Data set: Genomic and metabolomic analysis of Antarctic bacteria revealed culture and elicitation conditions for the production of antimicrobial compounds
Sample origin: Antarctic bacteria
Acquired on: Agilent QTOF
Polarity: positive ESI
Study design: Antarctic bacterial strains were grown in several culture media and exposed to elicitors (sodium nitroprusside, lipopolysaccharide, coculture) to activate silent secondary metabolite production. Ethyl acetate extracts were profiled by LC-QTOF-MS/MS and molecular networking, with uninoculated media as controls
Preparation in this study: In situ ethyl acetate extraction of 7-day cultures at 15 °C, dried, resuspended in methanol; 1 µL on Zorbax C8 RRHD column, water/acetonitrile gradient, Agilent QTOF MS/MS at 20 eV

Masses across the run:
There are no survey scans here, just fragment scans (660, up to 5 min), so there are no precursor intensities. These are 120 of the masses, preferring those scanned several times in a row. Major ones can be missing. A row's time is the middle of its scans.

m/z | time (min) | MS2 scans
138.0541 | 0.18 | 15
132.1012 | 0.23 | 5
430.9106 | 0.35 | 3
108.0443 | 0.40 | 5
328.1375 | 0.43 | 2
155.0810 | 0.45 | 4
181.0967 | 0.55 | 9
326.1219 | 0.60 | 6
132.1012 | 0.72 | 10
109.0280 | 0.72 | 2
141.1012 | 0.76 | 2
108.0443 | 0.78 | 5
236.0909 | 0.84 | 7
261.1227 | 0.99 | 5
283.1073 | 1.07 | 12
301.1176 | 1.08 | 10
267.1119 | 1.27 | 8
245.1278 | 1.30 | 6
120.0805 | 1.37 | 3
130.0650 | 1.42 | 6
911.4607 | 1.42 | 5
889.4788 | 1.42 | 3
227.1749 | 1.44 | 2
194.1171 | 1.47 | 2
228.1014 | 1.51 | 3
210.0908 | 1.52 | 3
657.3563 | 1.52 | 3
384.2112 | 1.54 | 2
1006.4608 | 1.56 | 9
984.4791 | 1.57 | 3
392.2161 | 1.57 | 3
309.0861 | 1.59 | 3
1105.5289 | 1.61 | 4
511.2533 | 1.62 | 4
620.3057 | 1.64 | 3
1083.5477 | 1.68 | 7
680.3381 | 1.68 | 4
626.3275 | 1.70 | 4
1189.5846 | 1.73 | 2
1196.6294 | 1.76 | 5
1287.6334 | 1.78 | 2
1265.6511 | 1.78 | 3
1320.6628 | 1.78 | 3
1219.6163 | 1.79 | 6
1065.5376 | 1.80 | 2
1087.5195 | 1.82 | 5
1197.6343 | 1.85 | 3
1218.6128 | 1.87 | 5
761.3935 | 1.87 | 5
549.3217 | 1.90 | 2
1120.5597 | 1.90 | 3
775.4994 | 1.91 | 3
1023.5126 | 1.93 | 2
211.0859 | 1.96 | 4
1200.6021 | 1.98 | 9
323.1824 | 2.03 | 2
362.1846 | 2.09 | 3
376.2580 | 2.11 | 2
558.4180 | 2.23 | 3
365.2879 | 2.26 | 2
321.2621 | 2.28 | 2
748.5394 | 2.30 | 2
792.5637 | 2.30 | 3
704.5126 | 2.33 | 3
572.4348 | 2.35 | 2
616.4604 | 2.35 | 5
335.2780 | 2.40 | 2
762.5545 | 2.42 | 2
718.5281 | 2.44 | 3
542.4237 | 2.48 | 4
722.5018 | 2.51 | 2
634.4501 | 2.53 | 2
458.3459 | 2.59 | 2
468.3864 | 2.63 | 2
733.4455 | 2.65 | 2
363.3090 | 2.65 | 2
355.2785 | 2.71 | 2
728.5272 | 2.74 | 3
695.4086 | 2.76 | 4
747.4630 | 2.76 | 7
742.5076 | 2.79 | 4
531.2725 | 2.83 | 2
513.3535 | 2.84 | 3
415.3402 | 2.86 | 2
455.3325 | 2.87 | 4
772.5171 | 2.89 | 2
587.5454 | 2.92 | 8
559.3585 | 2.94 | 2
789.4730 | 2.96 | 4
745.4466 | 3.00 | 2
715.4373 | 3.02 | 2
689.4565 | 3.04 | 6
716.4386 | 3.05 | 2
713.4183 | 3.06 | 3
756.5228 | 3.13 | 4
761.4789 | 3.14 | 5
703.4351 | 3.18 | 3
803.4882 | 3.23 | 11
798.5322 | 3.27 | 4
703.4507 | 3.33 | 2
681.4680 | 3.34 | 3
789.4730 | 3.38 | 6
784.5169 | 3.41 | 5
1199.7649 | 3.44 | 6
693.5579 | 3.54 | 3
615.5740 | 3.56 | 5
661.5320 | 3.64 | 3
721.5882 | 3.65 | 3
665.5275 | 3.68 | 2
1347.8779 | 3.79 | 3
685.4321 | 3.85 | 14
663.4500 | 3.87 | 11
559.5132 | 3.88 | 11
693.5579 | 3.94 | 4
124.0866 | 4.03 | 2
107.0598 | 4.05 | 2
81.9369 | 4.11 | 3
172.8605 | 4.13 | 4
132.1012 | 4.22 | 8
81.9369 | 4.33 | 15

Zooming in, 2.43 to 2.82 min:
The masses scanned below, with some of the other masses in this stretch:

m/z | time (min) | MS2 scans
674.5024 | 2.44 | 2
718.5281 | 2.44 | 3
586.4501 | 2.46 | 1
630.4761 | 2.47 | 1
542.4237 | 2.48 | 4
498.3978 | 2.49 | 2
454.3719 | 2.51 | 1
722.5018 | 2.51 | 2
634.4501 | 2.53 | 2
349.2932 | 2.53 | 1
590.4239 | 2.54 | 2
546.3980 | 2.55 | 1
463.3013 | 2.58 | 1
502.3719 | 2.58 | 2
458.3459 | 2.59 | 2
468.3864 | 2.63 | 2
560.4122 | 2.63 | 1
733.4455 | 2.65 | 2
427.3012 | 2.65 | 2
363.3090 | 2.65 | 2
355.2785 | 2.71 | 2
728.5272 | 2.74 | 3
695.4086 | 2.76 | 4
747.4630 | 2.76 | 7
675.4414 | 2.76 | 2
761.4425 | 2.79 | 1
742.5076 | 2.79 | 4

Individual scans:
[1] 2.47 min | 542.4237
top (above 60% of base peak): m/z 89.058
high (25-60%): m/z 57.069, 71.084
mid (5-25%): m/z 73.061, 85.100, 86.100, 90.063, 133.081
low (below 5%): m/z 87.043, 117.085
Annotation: [M+NH4]+ of C27H56O9; a weak lead is CCCCCCCCCCCOCCOCCOCCOCCOCCOCCOCCOCCO or something close to it.
Peak assignments: 57.069: C4H9+ | 71.084: C5H11+ | 85.100: C6H13+ | 89.058: C4H9O2+

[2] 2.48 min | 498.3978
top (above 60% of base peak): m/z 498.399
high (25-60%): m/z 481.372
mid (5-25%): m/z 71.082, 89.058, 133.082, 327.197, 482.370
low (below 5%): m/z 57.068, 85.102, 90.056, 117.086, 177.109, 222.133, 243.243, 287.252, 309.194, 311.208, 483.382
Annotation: Composition C25H56NO8+; not identified further. Likely class: Organooxygen compounds.
Peak assignments: 57.068: C4H9+ | 85.102: C6H13+ | 89.058: C4H9O2+ | 222.133: C9H20NO5+ | 481.372: C25H53O8+ | 482.370: C24H52NO8+ | 498.399: C25H56NO8+ precursor

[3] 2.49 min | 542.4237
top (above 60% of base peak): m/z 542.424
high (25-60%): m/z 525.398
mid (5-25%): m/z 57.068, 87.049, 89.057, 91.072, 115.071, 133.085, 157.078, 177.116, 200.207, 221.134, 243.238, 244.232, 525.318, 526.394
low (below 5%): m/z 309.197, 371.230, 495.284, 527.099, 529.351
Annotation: Ion formula probably C27H60NO9+.

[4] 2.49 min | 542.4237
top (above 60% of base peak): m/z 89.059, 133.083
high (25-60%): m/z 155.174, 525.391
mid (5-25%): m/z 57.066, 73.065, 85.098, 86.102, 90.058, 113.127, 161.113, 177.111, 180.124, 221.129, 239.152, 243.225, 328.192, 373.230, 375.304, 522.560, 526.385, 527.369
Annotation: C27H60NO9+; most likely C27H56O9 as [M+NH4]+. No structure assigned. Some main peaks are unassigned, so the spectrum may be mixed.

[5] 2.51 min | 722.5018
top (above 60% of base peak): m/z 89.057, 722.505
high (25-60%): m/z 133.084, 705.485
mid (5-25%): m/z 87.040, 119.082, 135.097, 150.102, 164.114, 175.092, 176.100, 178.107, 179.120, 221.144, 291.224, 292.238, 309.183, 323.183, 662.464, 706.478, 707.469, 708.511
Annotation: Composition C37H72NO12+; not identified further. This scan alone may not settle the call.

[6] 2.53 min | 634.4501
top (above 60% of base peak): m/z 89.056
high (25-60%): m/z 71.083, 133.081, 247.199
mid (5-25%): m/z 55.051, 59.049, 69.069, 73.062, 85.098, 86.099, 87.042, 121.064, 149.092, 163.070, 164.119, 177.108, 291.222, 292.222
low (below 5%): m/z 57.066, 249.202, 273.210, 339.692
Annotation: Tentatively Nonoxynol-9, CCCCCCCCCc1ccc(OCCOCCOCCOCCOCCOCCOCCOCCOCCO)cc1 (C33H60O10, [M+NH4]+). Some main peaks are unassigned, so the spectrum may be mixed.

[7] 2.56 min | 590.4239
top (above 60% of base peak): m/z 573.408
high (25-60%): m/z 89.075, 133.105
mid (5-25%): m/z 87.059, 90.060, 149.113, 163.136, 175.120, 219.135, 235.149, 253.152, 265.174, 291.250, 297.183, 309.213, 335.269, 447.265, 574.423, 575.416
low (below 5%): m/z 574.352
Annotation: Ion formula probably C31H60NO9+. This scan alone may not settle the call.

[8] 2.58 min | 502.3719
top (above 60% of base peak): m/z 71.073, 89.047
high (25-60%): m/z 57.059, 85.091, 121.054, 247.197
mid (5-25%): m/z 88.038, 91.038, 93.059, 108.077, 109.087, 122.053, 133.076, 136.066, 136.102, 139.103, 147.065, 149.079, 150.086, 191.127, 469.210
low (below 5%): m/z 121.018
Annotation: Ion formula probably C27H52NO7+. This scan alone may not settle the call.

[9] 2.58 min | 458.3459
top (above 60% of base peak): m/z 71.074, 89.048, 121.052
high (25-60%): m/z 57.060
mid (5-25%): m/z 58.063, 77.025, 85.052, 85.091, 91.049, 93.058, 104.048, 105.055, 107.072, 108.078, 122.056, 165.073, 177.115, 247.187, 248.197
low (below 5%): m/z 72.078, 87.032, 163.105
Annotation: Ion formula probably C25H48NO6+. Another ion of the same compound would help confirm this.
Peak assignments: 105.055: C4H9O3+ | 247.187: C13H27O4+

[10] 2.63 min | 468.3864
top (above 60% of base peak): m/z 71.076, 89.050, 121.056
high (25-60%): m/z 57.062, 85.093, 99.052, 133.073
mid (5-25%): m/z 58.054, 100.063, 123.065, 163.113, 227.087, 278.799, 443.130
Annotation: Ion formula probably C31H50NO2+. This scan alone may not settle the call. Some main peaks are unassigned, so the spectrum may be mixed.

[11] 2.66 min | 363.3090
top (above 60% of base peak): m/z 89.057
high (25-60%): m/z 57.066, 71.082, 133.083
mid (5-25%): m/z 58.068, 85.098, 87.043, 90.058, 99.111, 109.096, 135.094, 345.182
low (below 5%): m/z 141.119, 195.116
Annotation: Composition C20H43O5+; not identified further. This scan alone may not settle the call. Some main peaks are unassigned, so the spectrum may be mixed.

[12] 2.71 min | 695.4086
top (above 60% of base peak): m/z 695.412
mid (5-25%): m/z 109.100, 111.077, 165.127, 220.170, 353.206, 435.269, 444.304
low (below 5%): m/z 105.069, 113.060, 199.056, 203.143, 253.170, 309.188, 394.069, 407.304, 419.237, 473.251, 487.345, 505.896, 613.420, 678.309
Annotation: No confident formula. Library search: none.

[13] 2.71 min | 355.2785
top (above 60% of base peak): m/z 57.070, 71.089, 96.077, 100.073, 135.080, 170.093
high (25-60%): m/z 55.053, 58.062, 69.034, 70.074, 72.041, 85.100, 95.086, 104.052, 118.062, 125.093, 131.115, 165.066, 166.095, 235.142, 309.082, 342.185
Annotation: Likely siloxane background ion. This scan alone may not settle the call.

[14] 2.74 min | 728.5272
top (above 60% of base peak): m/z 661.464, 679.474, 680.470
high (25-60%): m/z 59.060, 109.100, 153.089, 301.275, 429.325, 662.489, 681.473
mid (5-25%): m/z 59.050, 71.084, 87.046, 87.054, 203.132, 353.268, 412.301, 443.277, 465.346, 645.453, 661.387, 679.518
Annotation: By mass alone: 87.054 C3H7N2O+, 71.084 C5H11+, 59.060 C2H7N2+, 59.050 C3H7O+. No confident formula. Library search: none.

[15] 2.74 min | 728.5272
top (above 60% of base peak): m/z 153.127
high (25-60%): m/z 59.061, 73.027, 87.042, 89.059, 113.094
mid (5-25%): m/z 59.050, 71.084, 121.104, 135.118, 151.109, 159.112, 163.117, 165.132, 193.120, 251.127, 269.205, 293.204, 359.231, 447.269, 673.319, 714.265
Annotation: By mass alone: 135.118 C10H15+, 89.059 C4H9O2+, 87.042 C4H7O2+, 73.027 C3H5O2+, 59.061 C2H7N2+, 59.050 C3H7O+. Possible markers: 89.059 (polyethylene glycol unit). No confident formula. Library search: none.

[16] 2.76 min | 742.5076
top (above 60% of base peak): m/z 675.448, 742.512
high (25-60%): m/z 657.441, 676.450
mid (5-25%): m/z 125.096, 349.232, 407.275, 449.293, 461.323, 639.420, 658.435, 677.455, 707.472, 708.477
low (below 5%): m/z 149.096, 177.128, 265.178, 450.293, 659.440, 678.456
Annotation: Composition C40H72NO11+; not identified further.
Peak assignments: 125.096: C8H13O+ | 449.293: C26H41O6+ | 461.323: C28H45O5+ | 639.420: C39H59O7+ | 658.435: C38H60NO8+ | 675.448: C39H63O9+ | 707.472: C40H67O10+ | 742.512: C40H72NO11+ precursor

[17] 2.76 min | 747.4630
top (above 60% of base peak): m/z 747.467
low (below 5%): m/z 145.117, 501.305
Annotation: Composition C40H68NaO11+; not identified further. This scan alone may not settle the call.

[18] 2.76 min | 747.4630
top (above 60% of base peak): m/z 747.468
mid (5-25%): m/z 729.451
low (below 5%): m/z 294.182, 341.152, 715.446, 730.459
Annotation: C40H68NaO11+; most likely C40H68O11 as [M+Na]+. No structure assigned. This scan alone may not settle the call.
Peak assignments: 729.451: C40H66NaO10+ | 747.468: C40H68NaO11+ precursor
Possible structures for C40H68O11 [M+Na]+ (probability): Nigericin, COC1CC(CC2CCC(C)C(C(C)C(=O)O)O2)OC2(OC(C)(C3CCC(C)(C4OC(C5OC(O)(CO)C(C)CC5C)CC4C)O3)CC2C)C1C 34% | Abierixin, COC1CC(CC(O)CCC(C)C=C(C)C(=O)O)OC2(OC(C)(C3CCC(C)(C4OC(C5OC(O)(CO)C(C)CC5C)CC4C)O3)CC2C)C1C 11% | not listed 55%

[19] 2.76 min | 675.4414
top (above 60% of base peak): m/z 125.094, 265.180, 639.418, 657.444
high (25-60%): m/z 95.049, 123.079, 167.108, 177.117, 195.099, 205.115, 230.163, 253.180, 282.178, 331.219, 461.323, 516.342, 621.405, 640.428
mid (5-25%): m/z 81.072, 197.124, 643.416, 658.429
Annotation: Losses from the precursor: CH4O to 643.416, 2 H2O to 639.418. No confident formula. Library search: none.

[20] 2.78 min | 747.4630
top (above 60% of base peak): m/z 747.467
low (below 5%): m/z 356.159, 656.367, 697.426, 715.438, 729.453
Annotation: Composition C40H68NaO11+; not identified further. This scan alone may not settle the call.
Peak assignments: 715.438: C39H64NaO10+ | 729.453: C40H66NaO10+ | 747.467: C40H68NaO11+ precursor

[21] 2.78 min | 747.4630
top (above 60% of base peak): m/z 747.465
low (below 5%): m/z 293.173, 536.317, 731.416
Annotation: Ion formula probably C40H68NaO11+.
Possible structures for C40H68O11 [M+Na]+ (probability): COC1CC(CC2CCC(C)C(C(C)C(=O)O)O2)OC2(OC(C)(C(O)=CCC(C)C(O)=C(C)CCC3OC(O)(CO)C(C)CC3C)CC2C)C1C 12% | not listed 88%

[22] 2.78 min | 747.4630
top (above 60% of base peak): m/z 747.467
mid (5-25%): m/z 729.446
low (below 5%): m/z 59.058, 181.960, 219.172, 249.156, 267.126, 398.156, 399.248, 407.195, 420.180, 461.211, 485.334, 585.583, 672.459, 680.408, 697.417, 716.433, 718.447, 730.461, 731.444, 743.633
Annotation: [M+Na]+ of C40H68O11; probably Nigericin, COC1CC(CC2CCC(C)C(C(C)C(=O)O)O2)OC2(OC(C)(C3CCC(C)(C4OC(C5OC(O)(CO)C(C)CC5C)CC4C)O3)CC2C)C1C or a near isomer. This scan alone may not settle the call.
Peak assignments: 461.211: C23H34NaO8+ | 485.334: C23H49O10+ | 729.446: C40H66NaO10+ | 747.467: C40H68NaO11+ precursor
Possible structures for C40H68O11 [M+Na]+ (probability): Nigericin, COC1CC(CC2CCC(C)C(C(C)C(=O)O)O2)OC2(OC(C)(C3CCC(C)(C4OC(C5OC(O)(CO)C(C)CC5C)CC4C)O3)CC2C)C1C 37% | COC1CC(CC(O)CCC(C)=CC(C)C(=O)O)OC2(OC(C)(C3CCC(C)(C4OC(C5OC(O)(CO)C(C)CC5C)CC4C)O3)CC2C)C1C 5% | COC1CC(CC2CCC(C)C(C(C)C(=O)O)O2)OC2(OC(C)(C(O)=CCC(C)C(O)=C(C)CCC3OC(O)(CO)C(C)CC3C)CC2C)C1C 3% | not listed 55%

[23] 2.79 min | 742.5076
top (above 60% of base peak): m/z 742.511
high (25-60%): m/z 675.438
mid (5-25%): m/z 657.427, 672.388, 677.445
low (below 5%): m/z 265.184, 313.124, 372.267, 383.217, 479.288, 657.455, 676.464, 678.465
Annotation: Comes out with scan 22, and the two masses fit one molecule, C40H68O11, as [M+Na]+ there and [M+NH4]+ here. Tentatively Nigericin, COC1CC(CC2CCC(C)C(C(C)C(=O)O)O2)OC2(OC(C)(C3CCC(C)(C4OC(C5OC(O)(CO)C(C)CC5C)CC4C)O3)CC2C)C1C (C40H68O11, [M+NH4]+). This scan alone may not settle the call.
Peak assignments: 372.267: C27H34N+ | 383.217: C24H31O4+ | 657.455: C36H65O10+ | 675.438: C39H63O9+ | 676.464: C35H66NO11+ | 742.511: C40H72NO11+ precursor
Possible structures for C40H68O11 [M+NH4]+ (probability): Nigericin, COC1CC(CC2CCC(C)C(C(C)C(=O)O)O2)OC2(OC(C)(C3CCC(C)(C4OC(C5OC(O)(CO)C(C)CC5C)CC4C)O3)CC2C)C1C 51% | Abierixin, COC1CC(CC(O)CCC(C)C=C(C)C(=O)O)OC2(OC(C)(C3CCC(C)(C4OC(C5OC(O)(CO)C(C)CC5C)CC4C)O3)CC2C)C1C 16% | not listed 33%

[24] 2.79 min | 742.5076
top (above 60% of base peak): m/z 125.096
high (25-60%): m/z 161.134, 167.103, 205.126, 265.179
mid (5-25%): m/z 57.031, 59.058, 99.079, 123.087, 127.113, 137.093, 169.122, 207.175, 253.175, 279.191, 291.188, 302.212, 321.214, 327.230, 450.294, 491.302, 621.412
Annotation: Comes out with scan 22, and together they fit one molecule, C40H68O11, as [M+Na]+ there and [M+NH4]+ here. That would make the ion C40H72NO11+.
Peak assignments: 99.079: C6H11O+ | 125.096: C8H13O+ | 161.134: C12H17+ | 169.122: C10H17O2+ | 207.175: C14H23O+ | 265.179: C16H25O3+ | 302.212: C19H28NO2+ | 327.230: C22H31O2+

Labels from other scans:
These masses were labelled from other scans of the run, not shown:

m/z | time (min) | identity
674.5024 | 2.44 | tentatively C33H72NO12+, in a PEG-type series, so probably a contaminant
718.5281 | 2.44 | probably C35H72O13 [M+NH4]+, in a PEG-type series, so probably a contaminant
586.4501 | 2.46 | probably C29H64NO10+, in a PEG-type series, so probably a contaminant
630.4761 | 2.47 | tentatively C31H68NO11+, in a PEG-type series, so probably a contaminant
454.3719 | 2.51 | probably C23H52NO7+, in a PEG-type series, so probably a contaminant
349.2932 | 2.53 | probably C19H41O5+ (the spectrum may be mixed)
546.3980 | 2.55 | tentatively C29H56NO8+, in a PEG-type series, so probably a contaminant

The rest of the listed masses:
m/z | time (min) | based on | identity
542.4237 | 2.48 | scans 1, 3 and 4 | tentatively CCCCCCCCCCCOCCOCCOCCOCCOCCOCCOCCOCCO or an isomer, C27H56O9 [M+NH4]+, usually a lab contaminant
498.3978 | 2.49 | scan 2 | C25H56NO8+, in a PEG-type series, so probably a contaminant
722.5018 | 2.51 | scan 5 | probably C37H72NO12+
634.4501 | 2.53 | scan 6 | tentatively Nonoxynol-9, C33H60O10 [M+NH4]+ (the spectrum may be mixed), usually a lab contaminant
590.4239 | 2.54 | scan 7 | tentatively C31H60NO9+, in a PEG-type series, so probably a contaminant
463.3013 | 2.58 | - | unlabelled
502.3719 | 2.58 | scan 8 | tentatively C27H52NO7+, in a PEG-type series, so probably a contaminant
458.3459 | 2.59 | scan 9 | tentatively C25H48NO6+, in a PEG-type series, so probably a contaminant
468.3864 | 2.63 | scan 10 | tentatively C31H50NO2+ (the spectrum may be mixed)
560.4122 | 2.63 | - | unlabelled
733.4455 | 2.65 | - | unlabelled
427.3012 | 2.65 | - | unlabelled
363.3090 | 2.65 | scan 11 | probably C20H43O5+ (the spectrum may be mixed)
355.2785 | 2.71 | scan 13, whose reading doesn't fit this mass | unlabelled
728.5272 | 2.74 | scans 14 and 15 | unlabelled
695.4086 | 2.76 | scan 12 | unlabelled
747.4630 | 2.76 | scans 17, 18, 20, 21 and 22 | likely Nigericin or an isomer, C40H68O11 [M+Na]+
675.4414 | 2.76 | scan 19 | unlabelled
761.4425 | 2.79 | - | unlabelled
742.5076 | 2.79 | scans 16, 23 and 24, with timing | probably [M+NH4]+ of the molecule that gives 747.4630 (likely Nigericin or an isomer)

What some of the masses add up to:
- At 2.76 min, 2 masses probably come from one molecule, likely Nigericin or an isomer (C40H68O11): 747.4630 [M+Na]+ and 742.5076 [M+NH4]+.